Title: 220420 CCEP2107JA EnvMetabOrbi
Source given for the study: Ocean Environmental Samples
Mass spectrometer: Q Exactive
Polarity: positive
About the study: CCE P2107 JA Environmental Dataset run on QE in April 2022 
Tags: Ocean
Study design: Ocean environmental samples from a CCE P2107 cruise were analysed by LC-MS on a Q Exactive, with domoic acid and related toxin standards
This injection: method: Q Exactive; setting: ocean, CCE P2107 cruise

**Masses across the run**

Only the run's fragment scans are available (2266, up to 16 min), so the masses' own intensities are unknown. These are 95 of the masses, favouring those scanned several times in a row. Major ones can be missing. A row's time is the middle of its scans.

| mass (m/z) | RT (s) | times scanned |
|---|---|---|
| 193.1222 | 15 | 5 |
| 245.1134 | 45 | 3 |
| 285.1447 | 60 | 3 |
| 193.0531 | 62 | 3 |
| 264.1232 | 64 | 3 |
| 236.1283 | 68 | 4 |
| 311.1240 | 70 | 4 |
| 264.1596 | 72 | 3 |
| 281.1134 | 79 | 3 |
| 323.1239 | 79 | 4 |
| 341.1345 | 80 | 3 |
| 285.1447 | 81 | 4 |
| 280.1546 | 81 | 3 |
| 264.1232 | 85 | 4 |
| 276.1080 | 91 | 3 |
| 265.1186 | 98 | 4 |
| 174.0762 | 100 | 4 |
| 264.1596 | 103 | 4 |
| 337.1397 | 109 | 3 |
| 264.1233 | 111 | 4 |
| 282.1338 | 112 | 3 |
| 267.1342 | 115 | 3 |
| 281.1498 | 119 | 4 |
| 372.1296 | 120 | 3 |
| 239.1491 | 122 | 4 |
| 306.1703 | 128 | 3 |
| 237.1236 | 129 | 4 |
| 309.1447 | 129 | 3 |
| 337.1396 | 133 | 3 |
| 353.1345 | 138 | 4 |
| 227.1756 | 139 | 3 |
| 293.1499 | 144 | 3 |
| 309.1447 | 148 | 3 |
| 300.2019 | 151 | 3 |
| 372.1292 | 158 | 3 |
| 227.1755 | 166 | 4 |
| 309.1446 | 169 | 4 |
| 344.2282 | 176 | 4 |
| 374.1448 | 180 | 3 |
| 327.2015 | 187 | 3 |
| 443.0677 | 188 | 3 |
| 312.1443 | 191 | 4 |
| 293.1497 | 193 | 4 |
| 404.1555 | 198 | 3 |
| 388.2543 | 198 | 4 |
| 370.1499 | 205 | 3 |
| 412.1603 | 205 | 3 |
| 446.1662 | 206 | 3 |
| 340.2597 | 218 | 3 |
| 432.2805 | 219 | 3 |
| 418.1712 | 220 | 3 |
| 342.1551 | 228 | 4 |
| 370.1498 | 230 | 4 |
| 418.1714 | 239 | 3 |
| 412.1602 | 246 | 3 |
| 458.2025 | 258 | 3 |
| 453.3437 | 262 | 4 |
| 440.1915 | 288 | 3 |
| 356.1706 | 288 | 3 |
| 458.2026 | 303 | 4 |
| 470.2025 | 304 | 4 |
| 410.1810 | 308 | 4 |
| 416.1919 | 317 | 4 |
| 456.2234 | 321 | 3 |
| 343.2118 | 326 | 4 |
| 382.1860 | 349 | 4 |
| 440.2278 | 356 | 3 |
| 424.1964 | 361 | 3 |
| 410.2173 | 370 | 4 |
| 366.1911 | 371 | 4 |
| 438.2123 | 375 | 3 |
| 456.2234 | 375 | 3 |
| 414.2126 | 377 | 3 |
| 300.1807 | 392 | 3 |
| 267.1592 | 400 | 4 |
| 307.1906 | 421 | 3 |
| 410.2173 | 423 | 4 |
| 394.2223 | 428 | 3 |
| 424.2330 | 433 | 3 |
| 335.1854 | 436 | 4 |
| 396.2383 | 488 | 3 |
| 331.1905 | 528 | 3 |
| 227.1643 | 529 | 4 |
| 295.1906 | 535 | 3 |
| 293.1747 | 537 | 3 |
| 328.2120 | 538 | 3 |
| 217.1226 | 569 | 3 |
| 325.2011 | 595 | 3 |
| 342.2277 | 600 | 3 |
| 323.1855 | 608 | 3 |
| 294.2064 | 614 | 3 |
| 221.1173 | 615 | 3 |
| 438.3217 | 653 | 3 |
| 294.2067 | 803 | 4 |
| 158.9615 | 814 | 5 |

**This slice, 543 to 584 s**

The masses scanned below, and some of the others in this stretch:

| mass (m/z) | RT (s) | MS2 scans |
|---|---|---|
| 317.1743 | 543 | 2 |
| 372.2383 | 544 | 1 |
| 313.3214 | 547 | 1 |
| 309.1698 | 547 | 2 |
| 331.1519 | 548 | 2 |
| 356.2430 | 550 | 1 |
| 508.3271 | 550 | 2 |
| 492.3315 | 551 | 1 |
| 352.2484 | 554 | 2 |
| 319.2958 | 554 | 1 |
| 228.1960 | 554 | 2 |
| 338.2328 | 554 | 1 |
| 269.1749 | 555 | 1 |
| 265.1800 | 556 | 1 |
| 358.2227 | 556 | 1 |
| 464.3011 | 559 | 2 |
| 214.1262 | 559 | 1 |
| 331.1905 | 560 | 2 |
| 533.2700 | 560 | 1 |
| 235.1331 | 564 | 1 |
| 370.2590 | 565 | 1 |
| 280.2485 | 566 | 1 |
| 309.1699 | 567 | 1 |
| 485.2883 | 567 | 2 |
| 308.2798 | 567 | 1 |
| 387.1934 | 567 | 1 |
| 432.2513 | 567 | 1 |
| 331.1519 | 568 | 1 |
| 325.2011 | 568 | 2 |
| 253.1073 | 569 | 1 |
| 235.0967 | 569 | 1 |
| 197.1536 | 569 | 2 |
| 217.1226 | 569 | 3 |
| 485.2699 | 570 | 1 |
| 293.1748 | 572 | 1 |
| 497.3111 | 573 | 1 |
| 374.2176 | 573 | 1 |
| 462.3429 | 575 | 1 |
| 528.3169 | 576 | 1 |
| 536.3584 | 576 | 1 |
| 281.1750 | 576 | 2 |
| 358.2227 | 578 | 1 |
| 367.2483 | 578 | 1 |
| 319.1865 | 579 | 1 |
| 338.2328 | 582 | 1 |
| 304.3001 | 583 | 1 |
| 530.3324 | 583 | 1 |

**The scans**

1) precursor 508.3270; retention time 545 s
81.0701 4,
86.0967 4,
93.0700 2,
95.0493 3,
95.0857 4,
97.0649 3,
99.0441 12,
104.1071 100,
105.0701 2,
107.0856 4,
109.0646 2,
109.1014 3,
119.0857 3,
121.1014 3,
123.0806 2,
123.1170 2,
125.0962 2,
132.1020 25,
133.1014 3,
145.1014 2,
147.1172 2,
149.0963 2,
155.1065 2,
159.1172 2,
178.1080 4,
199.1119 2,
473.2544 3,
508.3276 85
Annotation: [M+H]+ of C28H45NO7; a weak lead is CCC=CCC=CCC=CCC=CCC=CCC(=O)OCC(O)COC(OCC[N+](C)(C)C)C(=O)[O-] or something close to it.
Annotated peaks:
508.3276 = precursor
132.1020 = C6H14NO2+
104.1071 = C5H14NO+
99.0441 = C5H7O2+
95.0857 = C7H11+
86.0967 = C5H12N+
81.0701 = C6H9+

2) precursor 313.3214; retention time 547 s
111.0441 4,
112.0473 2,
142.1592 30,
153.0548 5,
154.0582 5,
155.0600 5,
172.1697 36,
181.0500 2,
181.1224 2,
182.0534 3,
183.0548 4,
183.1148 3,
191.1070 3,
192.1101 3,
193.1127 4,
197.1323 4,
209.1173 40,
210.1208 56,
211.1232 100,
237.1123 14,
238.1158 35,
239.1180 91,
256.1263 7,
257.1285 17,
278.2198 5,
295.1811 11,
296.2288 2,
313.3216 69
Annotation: C19H41N2O+; most likely C19H40N2O as [M+H]+. No structure assigned. Some main peaks are unassigned, so the spectrum may be mixed.

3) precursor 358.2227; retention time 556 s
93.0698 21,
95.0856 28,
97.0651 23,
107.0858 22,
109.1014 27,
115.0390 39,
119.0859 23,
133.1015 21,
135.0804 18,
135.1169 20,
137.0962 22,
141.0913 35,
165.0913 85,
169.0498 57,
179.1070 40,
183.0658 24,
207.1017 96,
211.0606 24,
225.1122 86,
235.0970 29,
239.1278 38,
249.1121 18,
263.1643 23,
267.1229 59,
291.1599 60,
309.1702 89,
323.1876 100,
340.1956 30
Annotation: C18H32NO6+; most likely C18H28O6 as [M+NH4]+. No structure assigned.
Annotated peaks:
309.1702 = C17H25O5+
291.1599 = C17H23O4+
263.1643 = C16H23O3+
239.1278 = C13H19O4+
225.1122 = C12H17O4+
183.0658 = C9H11O4+
179.1070 = C11H15O2+
169.0498 = C8H9O4+
165.0913 = C10H13O2+
141.0913 = C8H13O2+
137.0962 = C9H13O+
135.1169 = C10H15+
135.0804 = C9H11O+
133.1015 = C10H13+
119.0859 = C9H11+
115.0390 = C5H7O3+
109.1014 = C8H13+
107.0858 = C8H11+
97.0651 = C6H9O+
95.0856 = C7H11+
93.0698 = C7H9+

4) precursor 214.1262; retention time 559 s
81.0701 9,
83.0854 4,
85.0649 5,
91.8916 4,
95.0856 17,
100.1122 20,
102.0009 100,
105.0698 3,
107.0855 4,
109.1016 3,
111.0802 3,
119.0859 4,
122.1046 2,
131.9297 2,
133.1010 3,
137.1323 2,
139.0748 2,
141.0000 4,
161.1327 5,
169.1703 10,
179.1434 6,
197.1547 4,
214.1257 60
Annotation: [M+H]+ of C11H19NOS, probably Octhilinone, CCCCCCCCn1sccc1=O.
Annotated peaks:
214.1257 = precursor
102.0009 = C3H4NOS+
100.1122 = C6H14N+
95.0856 = C7H11+
85.0649 = C5H9O+
81.0701 = C6H9+
Possible structures for C11H19NOS [M+H]+ (probability):
Octhilinone, CCCCCCCCn1sccc1=O 87%
none of these 13%

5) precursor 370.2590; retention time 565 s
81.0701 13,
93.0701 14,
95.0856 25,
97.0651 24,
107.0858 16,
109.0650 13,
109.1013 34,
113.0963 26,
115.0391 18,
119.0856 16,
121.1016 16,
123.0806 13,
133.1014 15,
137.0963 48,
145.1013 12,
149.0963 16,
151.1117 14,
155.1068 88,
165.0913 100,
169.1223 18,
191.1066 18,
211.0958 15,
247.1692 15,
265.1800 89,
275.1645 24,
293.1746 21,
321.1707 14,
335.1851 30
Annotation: Best ion formula, uncertain: C20H36NO5+.
Annotated peaks:
293.1746 = C17H25O4+
275.1645 = C17H23O3+
265.1800 = C16H25O3+
211.0958 = C11H15O4+
191.1066 = C12H15O2+
169.1223 = C10H17O2+
165.0913 = C10H13O2+
155.1068 = C9H15O2+
151.1117 = C10H15O+
149.0963 = C10H13O+
145.1013 = C11H13+
137.0963 = C9H13O+
133.1014 = C10H13+
123.0806 = C8H11O+
121.1016 = C9H13+
119.0856 = C9H11+
115.0391 = C5H7O3+
113.0963 = C7H13O+
109.1013 = C8H13+
109.0650 = C7H9O+
107.0858 = C8H11+
97.0651 = C6H9O+
95.0856 = C7H11+
93.0701 = C7H9+
81.0701 = C6H9+

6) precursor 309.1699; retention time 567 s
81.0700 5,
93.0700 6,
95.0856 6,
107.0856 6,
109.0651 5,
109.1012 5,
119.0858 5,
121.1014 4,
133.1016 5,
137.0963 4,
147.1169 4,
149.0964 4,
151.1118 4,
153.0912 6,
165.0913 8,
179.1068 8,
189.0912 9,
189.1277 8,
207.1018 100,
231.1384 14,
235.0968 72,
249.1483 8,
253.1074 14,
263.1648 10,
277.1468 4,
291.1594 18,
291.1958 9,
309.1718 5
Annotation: Ion formula C17H25O5+; adduct and structure open.
Annotated peaks:
309.1718 = precursor
291.1594 = C17H23O4+ (loss of H2O)
263.1648 = C16H23O3+ (loss of CH2O2)
253.1074 = C13H17O5+ (loss of C4H8)
249.1483 = C15H21O3+ (loss of C2H4O2)
235.0968 = C13H15O4+ (loss of C4H10O)
231.1384 = C15H19O2+ (loss of C2H6O3)
207.1018 = C12H15O3+
189.1277 = C13H17O+
189.0912 = C12H13O2+
179.1068 = C11H15O2+
165.0913 = C10H13O2+
153.0912 = C9H13O2+
151.1118 = C10H15O+
149.0964 = C10H13O+
147.1169 = C11H15+
137.0963 = C9H13O+
133.1016 = C10H13+
121.1014 = C9H13+
119.0858 = C9H11+
109.1012 = C8H13+
109.0651 = C7H9O+
107.0856 = C8H11+
95.0856 = C7H11+
93.0700 = C7H9+
81.0700 = C6H9+

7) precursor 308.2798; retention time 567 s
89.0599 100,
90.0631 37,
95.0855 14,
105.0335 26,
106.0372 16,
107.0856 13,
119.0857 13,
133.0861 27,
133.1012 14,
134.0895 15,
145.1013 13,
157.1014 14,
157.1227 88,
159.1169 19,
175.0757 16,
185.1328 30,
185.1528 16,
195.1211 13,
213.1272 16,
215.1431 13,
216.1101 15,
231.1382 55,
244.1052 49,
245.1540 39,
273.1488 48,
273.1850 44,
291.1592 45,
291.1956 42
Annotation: By mass alone: 107.0856 C8H11+, 95.0855 C7H11+, 89.0599 C4H9O2+.

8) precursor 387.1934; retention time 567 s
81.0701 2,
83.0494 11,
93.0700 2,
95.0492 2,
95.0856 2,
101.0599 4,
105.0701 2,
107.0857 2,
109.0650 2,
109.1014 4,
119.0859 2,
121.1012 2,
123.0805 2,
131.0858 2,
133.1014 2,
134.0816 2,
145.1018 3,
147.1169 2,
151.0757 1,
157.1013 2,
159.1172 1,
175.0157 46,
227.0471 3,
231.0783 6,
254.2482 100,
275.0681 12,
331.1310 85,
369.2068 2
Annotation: C21H27N2O5+; most likely C21H26N2O5 as [M+H]+. No structure assigned. Some main peaks are unassigned, so the spectrum may be mixed.

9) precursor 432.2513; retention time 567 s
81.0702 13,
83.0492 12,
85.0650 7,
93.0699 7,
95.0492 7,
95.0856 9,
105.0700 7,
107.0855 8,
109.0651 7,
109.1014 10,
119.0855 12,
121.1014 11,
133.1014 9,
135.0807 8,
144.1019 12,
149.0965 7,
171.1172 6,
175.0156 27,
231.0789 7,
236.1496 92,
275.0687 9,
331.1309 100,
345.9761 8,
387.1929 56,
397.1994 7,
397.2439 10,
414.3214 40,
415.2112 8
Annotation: Tentative formulas, best first: C21H39NO6P+ 0.18. Precursor loses C2H7N to 387.1929. By mass alone: 171.1172 C13H15+, 149.0965 C10H13O+, 144.1019 C7H14NO2+, 135.0807 C9H11O+, 133.1014 C10H13+, 121.1014 C9H13+, 119.0855 C9H11+, 109.1014 C8H13+, 109.0651 C7H9O+, 107.0855 C8H11+, 105.0700 C8H9+, 95.0856 C7H11+, 95.0492 C6H7O+, 93.0699 C7H9+, 85.0650 C5H9O+, 83.0492 C5H7O+, 81.0702 C6H9+.

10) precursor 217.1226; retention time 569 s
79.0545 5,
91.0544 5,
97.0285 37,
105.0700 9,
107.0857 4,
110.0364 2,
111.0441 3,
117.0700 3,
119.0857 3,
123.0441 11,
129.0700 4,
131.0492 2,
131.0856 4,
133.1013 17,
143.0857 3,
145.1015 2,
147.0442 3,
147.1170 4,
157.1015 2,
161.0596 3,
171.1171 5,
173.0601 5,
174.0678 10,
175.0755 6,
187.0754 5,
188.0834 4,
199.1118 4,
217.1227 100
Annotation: Ion formula C14H17O2+; adduct and structure open.
Annotated peaks:
217.1227 = precursor
199.1118 = C14H15O+ (loss of H2O)
188.0834 = C12H12O2+•
187.0754 = C12H11O2+ (loss of C2H6)
175.0755 = C11H11O2+ (loss of C3H6)
174.0678 = C11H10O2+•
173.0601 = C11H9O2+ (loss of C3H8)
171.1171 = C13H15+ (loss of CH2O2)
161.0596 = C10H9O2+ (loss of C4H8)
157.1015 = C12H13+ (loss of C2H4O2)
147.1170 = C11H15+ (loss of C3H2O2)
147.0442 = C9H7O2+ (loss of C5H10)
145.1015 = C11H13+ (loss of C3H4O2)
143.0857 = C11H11+ (loss of C3H6O2)
133.1013 = C10H13+ (loss of C4H4O2)
131.0856 = C10H11+ (loss of C4H6O2)
131.0492 = C9H7O+ (loss of C5H10O)
129.0700 = C10H9+ (loss of C4H8O2)
123.0441 = C7H7O2+ (loss of C7H10)
119.0857 = C9H11+ (loss of C5H6O2)
117.0700 = C9H9+
111.0441 = C6H7O2+
107.0857 = C8H11+
105.0700 = C8H9+
97.0285 = C5H5O2+
91.0544 = C7H7+
79.0545 = C6H7+

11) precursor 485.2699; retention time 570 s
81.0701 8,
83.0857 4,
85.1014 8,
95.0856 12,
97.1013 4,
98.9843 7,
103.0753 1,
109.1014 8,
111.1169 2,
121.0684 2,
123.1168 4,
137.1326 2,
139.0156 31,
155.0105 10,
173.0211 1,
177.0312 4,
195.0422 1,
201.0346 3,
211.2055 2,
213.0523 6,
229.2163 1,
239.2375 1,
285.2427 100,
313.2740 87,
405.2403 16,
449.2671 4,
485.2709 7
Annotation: By mass alone: 109.1014 C8H13+, 95.0856 C7H11+, 85.1014 C6H13+, 81.0701 C6H9+.

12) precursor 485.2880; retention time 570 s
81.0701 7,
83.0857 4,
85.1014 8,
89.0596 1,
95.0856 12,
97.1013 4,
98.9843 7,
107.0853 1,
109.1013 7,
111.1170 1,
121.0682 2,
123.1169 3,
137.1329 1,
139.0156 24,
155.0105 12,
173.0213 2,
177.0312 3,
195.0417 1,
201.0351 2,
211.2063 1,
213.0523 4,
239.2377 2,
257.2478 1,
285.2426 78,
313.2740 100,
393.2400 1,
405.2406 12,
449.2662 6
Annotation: Likely the lipid LPG 16:0 (C22H45O9P, [M+H]+).
Annotated peaks:
449.2662 = C22H42O7P+ (loss of 2 H2O)
405.2406 = C20H38O6P+
313.2740 = C19H37O3+
285.2426 = C17H33O3+
213.0523 = C6H14O6P+
155.0105 = C3H8O5P+
139.0156 = C3H8O4P+
109.1013 = C8H13+
98.9843 = H4O4P+
95.0856 = C7H11+
85.1014 = C6H13+
83.0857 = C6H11+
81.0701 = C6H9+

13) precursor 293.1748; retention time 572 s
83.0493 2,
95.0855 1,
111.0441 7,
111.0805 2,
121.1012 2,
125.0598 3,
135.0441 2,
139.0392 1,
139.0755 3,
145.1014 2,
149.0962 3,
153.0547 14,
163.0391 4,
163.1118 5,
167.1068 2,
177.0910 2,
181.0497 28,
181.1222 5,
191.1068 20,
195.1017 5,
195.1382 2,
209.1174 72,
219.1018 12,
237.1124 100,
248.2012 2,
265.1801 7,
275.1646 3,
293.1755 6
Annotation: C17H25O4+; most likely C17H24O4 as [M+H]+. No structure assigned.
Annotated peaks:
293.1755 = precursor
265.1801 = C16H25O3+ (loss of CO)
237.1124 = C13H17O4+ (loss of C4H8)
219.1018 = C13H15O3+ (loss of C4H10O)
209.1174 = C12H17O3+ (loss of C5H8O)
195.1017 = C11H15O3+ (loss of C6H10O)
191.1068 = C12H15O2+
181.1222 = C11H17O2+
181.0497 = C9H9O4+
163.1118 = C11H15O+
163.0391 = C9H7O3+
153.0547 = C8H9O3+
111.0441 = C6H7O2+

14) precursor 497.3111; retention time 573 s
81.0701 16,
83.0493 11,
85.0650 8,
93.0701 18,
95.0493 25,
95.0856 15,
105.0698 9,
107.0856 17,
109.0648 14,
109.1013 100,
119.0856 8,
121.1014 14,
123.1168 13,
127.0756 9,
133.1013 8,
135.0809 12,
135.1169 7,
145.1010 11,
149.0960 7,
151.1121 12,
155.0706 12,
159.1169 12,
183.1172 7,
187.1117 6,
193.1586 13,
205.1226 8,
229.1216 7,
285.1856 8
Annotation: C27H45O8+; most likely C27H44O8 as [M+H]+. No structure assigned.
Annotated peaks:
229.1216 = C15H17O2+
205.1226 = C13H17O2+
193.1586 = C13H21O+
187.1117 = C13H15O+
183.1172 = C14H15+
159.1169 = C12H15+
155.0706 = C8H11O3+
151.1121 = C10H15O+
149.0960 = C10H13O+
145.1010 = C11H13+
135.1169 = C10H15+
135.0809 = C9H11O+
133.1013 = C10H13+
127.0756 = C7H11O2+
123.1168 = C9H15+
121.1014 = C9H13+
119.0856 = C9H11+
109.1013 = C8H13+
109.0648 = C7H9O+
107.0856 = C8H11+
105.0698 = C8H9+
95.0856 = C7H11+
95.0493 = C6H7O+
93.0701 = C7H9+
85.0650 = C5H9O+
83.0493 = C5H7O+
81.0701 = C6H9+

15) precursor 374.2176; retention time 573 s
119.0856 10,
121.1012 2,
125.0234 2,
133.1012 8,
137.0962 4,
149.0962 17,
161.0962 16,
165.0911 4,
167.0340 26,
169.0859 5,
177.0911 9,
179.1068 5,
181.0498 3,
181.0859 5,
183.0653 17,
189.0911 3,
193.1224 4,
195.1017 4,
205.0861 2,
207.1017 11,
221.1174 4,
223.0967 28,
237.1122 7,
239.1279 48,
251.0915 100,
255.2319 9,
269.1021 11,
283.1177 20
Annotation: C18H32NO7+; most likely C18H28O7 as [M+NH4]+. No structure assigned. Some main peaks are unassigned, so the spectrum may be mixed.

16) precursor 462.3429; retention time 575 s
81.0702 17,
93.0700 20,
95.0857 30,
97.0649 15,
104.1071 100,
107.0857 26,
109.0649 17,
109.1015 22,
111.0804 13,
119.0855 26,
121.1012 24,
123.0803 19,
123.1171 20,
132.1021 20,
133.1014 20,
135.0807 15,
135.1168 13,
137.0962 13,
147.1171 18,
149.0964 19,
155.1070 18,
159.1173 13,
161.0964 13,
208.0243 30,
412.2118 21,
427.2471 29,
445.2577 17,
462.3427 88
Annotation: Best ion formula, uncertain: C24H48NO7+.
Annotated peaks:
462.3427 = precursor
161.0964 = C11H13O+
159.1173 = C12H15+
155.1070 = C9H15O2+
149.0964 = C10H13O+
147.1171 = C11H15+
137.0962 = C9H13O+
135.1168 = C10H15+
135.0807 = C9H11O+
133.1014 = C10H13+
132.1021 = C6H14NO2+
123.1171 = C9H15+
123.0803 = C8H11O+
121.1012 = C9H13+
119.0855 = C9H11+
111.0804 = C7H11O+
109.1015 = C8H13+
109.0649 = C7H9O+
107.0857 = C8H11+
104.1071 = C5H14NO+
97.0649 = C6H9O+
95.0857 = C7H11+
93.0700 = C7H9+
81.0702 = C6H9+

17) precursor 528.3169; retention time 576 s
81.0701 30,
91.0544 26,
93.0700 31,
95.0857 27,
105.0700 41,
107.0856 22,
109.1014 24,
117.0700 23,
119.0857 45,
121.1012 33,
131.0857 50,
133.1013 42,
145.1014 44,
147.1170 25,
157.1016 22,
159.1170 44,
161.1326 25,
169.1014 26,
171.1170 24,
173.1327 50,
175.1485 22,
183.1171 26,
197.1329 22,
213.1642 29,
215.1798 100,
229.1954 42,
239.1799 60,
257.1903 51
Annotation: Best ion formula, uncertain: C27H46NO9+.
Annotated peaks:
257.1903 = C18H25O+
239.1799 = C18H23+
229.1954 = C17H25+
215.1798 = C16H23+
213.1642 = C16H21+
197.1329 = C15H17+
183.1171 = C14H15+
175.1485 = C13H19+
173.1327 = C13H17+
171.1170 = C13H15+
169.1014 = C13H13+
161.1326 = C12H17+
159.1170 = C12H15+
157.1016 = C12H13+
147.1170 = C11H15+
145.1014 = C11H13+
133.1013 = C10H13+
131.0857 = C10H11+
121.1012 = C9H13+
119.0857 = C9H11+
117.0700 = C9H9+
109.1014 = C8H13+
107.0856 = C8H11+
105.0700 = C8H9+
95.0857 = C7H11+
93.0700 = C7H9+
91.0544 = C7H7+
81.0701 = C6H9+

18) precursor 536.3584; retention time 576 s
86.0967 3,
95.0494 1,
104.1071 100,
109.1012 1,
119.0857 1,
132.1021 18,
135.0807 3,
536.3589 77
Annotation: Best ion formula, uncertain: C30H50NO7+. This scan alone may not settle the call.
Annotated peaks:
536.3589 = precursor
132.1021 = C6H14NO2+
104.1071 = C5H14NO+

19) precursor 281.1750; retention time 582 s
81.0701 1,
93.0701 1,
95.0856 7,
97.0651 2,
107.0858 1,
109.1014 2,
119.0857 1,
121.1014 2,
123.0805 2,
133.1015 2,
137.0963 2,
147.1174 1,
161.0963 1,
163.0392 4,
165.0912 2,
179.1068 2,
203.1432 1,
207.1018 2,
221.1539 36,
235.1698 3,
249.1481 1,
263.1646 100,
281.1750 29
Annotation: C16H25O4+; most likely C16H24O4 as [M+H]+. No structure assigned.
Annotated peaks:
281.1750 = precursor
263.1646 = C16H23O3+ (loss of H2O)
221.1539 = C14H21O2+ (loss of C2H4O2)
95.0856 = C7H11+

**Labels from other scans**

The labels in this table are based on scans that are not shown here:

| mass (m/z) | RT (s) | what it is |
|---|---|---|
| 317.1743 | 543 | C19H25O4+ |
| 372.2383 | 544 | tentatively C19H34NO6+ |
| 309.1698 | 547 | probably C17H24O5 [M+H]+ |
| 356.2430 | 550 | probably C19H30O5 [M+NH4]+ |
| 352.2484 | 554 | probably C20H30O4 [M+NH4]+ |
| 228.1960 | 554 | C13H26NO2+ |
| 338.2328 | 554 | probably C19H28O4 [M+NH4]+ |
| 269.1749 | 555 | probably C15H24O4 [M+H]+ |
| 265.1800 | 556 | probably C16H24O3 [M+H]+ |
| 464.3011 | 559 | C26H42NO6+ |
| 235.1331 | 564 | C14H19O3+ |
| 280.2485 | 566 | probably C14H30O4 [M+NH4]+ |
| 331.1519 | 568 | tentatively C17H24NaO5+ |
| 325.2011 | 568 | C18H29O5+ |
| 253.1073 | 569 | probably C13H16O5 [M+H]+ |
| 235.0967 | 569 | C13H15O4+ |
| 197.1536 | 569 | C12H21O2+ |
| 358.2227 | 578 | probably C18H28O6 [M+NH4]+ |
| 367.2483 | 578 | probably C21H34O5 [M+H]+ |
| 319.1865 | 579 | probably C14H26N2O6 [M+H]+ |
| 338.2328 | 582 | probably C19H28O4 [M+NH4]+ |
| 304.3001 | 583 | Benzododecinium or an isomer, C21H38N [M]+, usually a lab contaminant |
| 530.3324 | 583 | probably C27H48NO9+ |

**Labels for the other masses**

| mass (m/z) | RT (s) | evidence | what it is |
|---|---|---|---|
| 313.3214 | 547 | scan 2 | probably C19H40N2O [M+H]+ (the spectrum may be mixed) |
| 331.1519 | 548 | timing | probably [M+Na]+ of the molecule that gives 309.1698 (C17H24O5) |
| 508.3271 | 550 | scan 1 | tentatively CCC=CCC=CCC=CCC=CCC=CCC(=O)OCC(O)COC(OCC[N+](C)(C)C)C(=O)[O-] or an isomer, C28H45NO7 [M+H]+ |
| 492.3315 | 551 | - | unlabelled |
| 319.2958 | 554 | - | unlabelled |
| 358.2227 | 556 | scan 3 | probably C18H28O6 [M+NH4]+ |
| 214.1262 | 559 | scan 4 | likely Octhilinone, C11H19NOS [M+H]+, usually a lab contaminant |
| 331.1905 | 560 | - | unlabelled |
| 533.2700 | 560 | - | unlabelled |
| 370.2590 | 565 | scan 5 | tentatively C20H36NO5+ |
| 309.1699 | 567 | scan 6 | C17H25O5+ |
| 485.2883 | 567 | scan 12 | likely LPG 16:0, C22H45O9P [M+H]+ |
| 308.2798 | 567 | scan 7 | unlabelled |
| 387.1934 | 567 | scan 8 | probably C21H26N2O5 [M+H]+ (the spectrum may be mixed) |
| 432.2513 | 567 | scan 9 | unlabelled |
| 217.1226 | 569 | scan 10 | C14H17O2+ |
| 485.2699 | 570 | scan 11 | unlabelled |
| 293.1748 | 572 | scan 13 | probably C17H24O4 [M+H]+ |
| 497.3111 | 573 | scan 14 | probably C27H44O8 [M+H]+ |
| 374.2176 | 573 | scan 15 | probably C18H28O7 [M+NH4]+ (the spectrum may be mixed) |
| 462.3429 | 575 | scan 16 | tentatively C24H48NO7+ |
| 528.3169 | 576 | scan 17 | tentatively C27H46NO9+ |
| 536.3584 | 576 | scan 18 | tentatively C30H50NO7+ |
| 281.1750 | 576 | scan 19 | probably C16H24O4 [M+H]+ |

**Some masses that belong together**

- At 547 s, 2 masses probably come from one molecule, C17H24O5: 309.1698 [M+H]+ and 331.1519 [M+Na]+.